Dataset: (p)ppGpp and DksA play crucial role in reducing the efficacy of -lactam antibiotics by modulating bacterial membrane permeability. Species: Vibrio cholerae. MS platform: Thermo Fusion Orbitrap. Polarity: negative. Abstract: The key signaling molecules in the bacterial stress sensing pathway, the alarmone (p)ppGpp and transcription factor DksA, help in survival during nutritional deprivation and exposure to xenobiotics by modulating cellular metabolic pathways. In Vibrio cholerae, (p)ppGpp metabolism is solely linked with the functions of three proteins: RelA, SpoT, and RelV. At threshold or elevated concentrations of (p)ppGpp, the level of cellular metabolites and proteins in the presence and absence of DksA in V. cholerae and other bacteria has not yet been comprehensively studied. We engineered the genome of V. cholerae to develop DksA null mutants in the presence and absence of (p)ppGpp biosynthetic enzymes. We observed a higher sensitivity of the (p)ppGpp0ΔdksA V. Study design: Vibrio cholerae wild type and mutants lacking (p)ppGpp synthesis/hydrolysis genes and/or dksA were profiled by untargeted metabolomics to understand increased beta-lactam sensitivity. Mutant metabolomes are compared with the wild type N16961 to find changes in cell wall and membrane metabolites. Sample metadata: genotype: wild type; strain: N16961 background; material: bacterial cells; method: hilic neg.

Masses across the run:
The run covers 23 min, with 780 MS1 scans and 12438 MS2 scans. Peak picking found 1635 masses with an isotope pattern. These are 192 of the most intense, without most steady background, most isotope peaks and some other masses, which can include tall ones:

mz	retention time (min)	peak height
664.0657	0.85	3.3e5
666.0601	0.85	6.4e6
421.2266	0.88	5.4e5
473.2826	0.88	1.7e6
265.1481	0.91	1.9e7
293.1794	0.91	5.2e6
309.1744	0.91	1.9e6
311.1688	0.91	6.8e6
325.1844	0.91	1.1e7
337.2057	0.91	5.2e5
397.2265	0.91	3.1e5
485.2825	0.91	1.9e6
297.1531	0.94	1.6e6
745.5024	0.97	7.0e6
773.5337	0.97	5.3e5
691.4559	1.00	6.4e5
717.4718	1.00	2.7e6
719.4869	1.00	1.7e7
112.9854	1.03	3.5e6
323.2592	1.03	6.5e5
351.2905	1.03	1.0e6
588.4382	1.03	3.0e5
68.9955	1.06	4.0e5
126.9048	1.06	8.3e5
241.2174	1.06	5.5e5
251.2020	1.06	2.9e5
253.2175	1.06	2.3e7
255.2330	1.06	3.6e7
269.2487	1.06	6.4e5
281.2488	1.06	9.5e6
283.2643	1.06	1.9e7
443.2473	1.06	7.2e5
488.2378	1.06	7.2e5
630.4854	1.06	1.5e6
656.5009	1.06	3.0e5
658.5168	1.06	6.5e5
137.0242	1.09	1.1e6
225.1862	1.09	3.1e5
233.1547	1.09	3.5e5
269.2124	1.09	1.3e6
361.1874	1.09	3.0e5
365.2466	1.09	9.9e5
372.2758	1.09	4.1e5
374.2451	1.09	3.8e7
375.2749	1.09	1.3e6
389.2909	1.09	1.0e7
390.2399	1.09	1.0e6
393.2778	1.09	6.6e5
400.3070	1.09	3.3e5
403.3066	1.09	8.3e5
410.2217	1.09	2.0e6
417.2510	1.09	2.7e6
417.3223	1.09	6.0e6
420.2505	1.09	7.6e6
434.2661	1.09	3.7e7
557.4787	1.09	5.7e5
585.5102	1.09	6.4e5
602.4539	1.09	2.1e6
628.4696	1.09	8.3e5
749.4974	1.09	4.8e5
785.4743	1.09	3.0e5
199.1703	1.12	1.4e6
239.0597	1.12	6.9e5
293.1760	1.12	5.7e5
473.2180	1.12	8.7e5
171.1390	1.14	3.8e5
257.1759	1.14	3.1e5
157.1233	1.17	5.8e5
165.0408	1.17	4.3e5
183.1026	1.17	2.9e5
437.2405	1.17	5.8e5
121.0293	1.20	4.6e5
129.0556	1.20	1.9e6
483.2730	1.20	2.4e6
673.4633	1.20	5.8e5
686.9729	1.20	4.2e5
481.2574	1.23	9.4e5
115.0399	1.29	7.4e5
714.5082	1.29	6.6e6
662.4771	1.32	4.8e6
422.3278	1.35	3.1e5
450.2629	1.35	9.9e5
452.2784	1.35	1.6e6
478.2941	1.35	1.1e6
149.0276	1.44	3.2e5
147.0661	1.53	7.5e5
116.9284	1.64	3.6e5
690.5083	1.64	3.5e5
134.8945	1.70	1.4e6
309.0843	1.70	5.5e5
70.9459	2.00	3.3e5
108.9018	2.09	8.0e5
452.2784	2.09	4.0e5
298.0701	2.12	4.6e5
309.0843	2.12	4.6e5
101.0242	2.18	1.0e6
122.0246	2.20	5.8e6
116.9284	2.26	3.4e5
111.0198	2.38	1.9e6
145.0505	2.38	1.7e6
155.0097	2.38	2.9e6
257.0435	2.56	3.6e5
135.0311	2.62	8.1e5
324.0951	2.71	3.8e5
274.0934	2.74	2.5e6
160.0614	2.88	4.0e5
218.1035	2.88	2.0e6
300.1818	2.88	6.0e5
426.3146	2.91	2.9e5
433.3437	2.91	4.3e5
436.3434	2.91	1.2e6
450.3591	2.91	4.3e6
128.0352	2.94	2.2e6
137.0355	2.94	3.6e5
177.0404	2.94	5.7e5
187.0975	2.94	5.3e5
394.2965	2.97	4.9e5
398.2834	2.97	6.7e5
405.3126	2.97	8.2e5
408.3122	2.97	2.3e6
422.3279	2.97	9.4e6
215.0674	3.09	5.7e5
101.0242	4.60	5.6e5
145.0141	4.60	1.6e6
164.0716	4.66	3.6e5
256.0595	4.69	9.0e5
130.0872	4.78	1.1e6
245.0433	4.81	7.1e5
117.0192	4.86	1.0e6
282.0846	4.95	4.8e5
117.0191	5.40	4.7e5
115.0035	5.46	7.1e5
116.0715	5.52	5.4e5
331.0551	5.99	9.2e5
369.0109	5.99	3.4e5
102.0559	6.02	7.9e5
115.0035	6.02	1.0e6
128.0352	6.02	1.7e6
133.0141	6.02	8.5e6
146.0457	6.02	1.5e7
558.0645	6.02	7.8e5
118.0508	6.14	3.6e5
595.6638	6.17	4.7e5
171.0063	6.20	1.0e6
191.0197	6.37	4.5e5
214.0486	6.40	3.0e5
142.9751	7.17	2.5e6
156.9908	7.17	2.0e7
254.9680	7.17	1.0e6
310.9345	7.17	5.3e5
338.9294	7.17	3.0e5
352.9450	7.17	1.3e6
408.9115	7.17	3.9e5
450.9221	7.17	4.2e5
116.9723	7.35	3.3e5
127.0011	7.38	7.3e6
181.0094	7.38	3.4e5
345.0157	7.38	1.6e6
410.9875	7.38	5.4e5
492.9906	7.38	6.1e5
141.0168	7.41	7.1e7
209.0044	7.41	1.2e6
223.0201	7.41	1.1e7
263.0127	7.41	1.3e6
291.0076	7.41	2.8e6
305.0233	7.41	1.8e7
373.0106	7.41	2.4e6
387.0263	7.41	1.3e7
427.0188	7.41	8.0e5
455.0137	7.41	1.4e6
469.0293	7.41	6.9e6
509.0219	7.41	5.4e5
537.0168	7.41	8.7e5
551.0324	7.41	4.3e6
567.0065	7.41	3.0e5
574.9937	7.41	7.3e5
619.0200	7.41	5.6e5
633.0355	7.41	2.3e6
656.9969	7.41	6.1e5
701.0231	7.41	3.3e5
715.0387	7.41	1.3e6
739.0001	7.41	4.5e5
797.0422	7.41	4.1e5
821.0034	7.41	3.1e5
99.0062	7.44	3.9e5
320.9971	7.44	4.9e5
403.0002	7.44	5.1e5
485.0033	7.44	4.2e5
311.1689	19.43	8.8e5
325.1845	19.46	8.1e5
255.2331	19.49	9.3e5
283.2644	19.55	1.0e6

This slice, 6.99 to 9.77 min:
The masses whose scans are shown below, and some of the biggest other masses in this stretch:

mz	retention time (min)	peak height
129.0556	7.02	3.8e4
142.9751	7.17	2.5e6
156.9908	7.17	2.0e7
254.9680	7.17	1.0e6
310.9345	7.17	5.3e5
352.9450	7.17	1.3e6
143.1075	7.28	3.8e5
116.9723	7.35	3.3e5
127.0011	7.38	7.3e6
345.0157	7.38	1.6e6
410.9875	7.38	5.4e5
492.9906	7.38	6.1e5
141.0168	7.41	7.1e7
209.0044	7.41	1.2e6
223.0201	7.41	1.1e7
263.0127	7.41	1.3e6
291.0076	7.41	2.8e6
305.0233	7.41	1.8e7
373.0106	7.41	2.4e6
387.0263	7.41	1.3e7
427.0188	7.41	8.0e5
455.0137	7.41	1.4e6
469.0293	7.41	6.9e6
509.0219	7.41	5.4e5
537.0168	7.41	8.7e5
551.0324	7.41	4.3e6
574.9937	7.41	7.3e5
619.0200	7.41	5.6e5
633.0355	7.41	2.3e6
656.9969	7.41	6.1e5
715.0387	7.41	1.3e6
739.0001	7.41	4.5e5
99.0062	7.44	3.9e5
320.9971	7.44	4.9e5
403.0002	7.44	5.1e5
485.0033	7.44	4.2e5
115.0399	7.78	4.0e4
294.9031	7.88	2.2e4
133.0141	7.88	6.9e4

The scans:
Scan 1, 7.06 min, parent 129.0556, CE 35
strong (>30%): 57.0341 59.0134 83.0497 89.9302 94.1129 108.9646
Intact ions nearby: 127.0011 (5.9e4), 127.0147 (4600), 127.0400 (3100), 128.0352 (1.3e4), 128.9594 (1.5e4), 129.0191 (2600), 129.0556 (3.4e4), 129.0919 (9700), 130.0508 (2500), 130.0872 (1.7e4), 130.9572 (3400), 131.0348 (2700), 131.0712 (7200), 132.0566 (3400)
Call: The ion is C6H9O3-.
Peak assignments: 57.0341 C3H5O-; 59.0134 C2H3O2-; 83.0497 C5H7O-

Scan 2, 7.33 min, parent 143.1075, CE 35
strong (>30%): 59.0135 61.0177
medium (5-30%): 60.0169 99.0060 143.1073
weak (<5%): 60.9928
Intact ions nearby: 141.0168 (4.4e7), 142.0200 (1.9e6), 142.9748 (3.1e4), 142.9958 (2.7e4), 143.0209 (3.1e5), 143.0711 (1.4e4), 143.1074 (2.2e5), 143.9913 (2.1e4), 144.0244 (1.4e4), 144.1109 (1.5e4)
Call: C8H15O2-; most likely C8H16O2 as [M-H]-. No structure assigned.
Possible structures for C8H16O2 [M-H]- (probability): 0.26 Hexyl acetate, CCCCCCOC(C)=O; 0.74 other
Peak assignments: 59.0135 C2H3O2-; 143.1073 C8H15O2- (precursor)

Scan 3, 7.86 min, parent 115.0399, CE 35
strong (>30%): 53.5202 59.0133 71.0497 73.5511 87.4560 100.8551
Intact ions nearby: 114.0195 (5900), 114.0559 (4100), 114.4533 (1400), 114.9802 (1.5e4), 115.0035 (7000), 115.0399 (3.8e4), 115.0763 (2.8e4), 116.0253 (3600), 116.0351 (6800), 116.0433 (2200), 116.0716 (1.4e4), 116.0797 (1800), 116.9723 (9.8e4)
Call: Best ion formula, uncertain: C5H7O3-. Much of the strong signal is not assigned to this ion. The spectrum may be mixed.

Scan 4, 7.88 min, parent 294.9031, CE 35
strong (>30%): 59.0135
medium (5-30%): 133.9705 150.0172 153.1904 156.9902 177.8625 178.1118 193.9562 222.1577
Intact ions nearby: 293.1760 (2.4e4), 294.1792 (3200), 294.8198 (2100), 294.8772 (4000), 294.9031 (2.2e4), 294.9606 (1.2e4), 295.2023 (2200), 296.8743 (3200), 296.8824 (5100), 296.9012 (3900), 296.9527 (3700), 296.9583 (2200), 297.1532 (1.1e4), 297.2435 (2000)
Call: Likely salt cluster ion: C4H6O8ClK2-. The spectrum may be mixed.

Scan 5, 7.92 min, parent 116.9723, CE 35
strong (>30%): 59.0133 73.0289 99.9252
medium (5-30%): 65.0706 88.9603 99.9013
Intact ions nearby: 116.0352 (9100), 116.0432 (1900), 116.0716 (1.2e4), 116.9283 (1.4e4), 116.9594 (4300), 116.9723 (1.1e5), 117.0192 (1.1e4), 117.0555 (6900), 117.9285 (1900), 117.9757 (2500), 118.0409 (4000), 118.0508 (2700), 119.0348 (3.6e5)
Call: No formula scored well. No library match.

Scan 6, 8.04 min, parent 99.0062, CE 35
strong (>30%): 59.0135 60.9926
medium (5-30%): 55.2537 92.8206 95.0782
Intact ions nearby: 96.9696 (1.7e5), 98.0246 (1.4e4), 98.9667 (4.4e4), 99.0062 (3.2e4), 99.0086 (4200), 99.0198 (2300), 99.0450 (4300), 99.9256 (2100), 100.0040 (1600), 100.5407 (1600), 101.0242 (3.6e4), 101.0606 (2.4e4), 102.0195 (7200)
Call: Likely salt cluster ion: C2H4O3Na-. This scan alone may not settle the call. The spectrum may be mixed.

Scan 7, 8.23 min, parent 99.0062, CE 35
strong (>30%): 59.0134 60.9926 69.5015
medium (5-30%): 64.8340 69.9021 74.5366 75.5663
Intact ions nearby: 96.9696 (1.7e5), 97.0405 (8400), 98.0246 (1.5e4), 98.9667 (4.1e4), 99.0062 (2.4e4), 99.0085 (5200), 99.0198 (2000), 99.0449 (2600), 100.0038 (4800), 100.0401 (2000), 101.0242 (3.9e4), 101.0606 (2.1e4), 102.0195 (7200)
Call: Likely salt cluster ion: C2H4O3Na-. This scan alone may not settle the call. The spectrum may be mixed.

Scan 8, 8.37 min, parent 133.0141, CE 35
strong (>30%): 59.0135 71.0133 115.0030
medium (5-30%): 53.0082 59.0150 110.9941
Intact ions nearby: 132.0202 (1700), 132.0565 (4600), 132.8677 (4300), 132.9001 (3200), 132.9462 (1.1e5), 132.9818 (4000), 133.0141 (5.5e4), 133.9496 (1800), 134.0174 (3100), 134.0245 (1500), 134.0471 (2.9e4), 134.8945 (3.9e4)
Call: The ion is C4H5O5-.
Peak assignments: 59.0135 C2H3O2-; 71.0133 C3H3O2-; 115.0030 C4H3O4-

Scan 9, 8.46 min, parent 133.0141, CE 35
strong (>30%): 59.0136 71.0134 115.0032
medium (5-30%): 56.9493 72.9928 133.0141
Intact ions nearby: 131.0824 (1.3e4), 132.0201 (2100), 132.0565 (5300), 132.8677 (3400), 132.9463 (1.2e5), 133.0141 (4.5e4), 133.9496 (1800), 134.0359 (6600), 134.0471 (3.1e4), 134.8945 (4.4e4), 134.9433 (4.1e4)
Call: The ion is C4H5O5-.
Peak assignments: 59.0136 C2H3O2-; 71.0134 C3H3O2-; 72.9928 C2HO3-; 115.0032 C4H3O4-; 133.0141 C4H5O5- (precursor)

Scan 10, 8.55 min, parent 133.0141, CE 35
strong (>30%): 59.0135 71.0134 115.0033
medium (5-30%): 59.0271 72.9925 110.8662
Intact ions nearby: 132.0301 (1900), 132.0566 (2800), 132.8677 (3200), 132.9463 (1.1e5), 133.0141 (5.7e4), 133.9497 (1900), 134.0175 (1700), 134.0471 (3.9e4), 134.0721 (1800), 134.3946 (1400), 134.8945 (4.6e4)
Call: The ion is C4H5O5-.
Peak assignments: 59.0135 C2H3O2-; 71.0134 C3H3O2-; 72.9925 C2HO3-; 115.0033 C4H3O4-

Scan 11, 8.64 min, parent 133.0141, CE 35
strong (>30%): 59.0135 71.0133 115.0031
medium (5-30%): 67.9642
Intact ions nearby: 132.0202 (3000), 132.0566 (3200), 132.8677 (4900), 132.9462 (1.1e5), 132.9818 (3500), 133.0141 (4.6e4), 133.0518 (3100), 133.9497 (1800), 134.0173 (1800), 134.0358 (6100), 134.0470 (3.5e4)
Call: The ion is C4H5O5-.
Peak assignments: 59.0135 C2H3O2-; 71.0133 C3H3O2-; 115.0031 C4H3O4-

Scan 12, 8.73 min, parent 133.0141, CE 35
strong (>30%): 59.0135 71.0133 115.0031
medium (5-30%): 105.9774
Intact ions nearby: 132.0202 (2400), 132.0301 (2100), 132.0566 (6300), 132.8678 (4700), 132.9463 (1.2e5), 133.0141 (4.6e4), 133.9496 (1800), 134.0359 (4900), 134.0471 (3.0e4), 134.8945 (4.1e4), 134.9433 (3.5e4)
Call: The ion is C4H5O5-.
Peak assignments: 59.0135 C2H3O2-; 71.0133 C3H3O2-; 115.0031 C4H3O4-

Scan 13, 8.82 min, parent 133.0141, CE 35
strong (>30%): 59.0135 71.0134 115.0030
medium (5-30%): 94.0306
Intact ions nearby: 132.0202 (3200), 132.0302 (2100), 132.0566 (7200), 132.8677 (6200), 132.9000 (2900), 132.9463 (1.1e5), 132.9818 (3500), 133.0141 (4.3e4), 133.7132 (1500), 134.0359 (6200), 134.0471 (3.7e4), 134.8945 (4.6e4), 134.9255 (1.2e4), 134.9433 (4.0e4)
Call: The ion is C4H5O5-.
Peak assignments: 59.0135 C2H3O2-; 71.0134 C3H3O2-; 115.0030 C4H3O4-

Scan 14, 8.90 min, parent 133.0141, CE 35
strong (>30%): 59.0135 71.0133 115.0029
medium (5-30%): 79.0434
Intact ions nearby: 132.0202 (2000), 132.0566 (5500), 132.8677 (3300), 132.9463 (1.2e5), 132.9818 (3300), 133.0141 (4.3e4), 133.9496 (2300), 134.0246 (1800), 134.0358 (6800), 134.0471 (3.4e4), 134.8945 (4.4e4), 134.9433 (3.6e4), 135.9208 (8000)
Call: The ion is C4H5O5-.
Peak assignments: 59.0135 C2H3O2-; 71.0133 C3H3O2-; 115.0029 C4H3O4-

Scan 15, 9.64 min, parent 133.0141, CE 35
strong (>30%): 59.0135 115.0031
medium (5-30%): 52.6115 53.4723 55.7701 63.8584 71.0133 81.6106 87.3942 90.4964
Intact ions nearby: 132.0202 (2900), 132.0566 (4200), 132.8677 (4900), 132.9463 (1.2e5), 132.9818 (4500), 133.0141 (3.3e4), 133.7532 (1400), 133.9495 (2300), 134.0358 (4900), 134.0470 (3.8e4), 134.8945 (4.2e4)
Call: The ion is C4H5O5-. The spectrum may be mixed.
Peak assignments: 59.0135 C2H3O2-; 71.0133 C3H3O2-; 115.0031 C4H3O4-

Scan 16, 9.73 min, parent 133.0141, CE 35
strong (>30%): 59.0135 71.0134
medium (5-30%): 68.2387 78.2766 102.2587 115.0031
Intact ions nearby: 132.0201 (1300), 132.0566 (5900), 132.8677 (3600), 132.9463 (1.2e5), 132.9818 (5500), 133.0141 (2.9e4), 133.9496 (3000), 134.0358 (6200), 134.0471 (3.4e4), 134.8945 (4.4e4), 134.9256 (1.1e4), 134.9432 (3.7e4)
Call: The ion is C4H5O5-. The spectrum may be mixed.
Peak assignments: 59.0135 C2H3O2-; 71.0134 C3H3O2-; 115.0031 C4H3O4-

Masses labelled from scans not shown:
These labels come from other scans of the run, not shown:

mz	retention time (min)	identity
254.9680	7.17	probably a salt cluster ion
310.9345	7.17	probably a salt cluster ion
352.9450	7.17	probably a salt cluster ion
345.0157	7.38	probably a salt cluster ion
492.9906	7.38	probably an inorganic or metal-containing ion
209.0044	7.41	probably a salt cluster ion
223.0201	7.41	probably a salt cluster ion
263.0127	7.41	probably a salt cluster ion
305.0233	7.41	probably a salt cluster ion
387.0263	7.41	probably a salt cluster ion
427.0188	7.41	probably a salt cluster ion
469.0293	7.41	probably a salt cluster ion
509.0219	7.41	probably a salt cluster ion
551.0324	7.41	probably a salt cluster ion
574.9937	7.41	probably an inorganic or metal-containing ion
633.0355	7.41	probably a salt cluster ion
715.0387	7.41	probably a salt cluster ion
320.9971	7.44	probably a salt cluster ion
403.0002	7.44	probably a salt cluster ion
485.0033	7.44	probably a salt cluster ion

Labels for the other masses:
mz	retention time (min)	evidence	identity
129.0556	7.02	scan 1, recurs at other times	C6H9O3- (perhaps background, or a peak's tail)
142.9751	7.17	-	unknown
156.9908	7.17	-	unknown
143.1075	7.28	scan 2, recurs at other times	probably C8H16O2 [M-H]- (perhaps background, or a peak's tail)
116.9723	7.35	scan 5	unknown
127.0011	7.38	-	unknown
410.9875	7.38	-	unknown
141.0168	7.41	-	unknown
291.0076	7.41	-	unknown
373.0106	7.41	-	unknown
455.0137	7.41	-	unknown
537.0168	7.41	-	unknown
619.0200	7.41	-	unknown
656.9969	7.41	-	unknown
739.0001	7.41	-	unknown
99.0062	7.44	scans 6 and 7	probably a salt cluster ion
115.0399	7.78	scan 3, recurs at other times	tentatively C5H7O3- (the spectrum may be mixed) (perhaps background, or a peak's tail)
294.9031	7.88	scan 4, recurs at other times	probably a salt cluster ion (perhaps background, or a peak's tail)
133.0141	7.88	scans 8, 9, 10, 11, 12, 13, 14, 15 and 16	C4H5O5-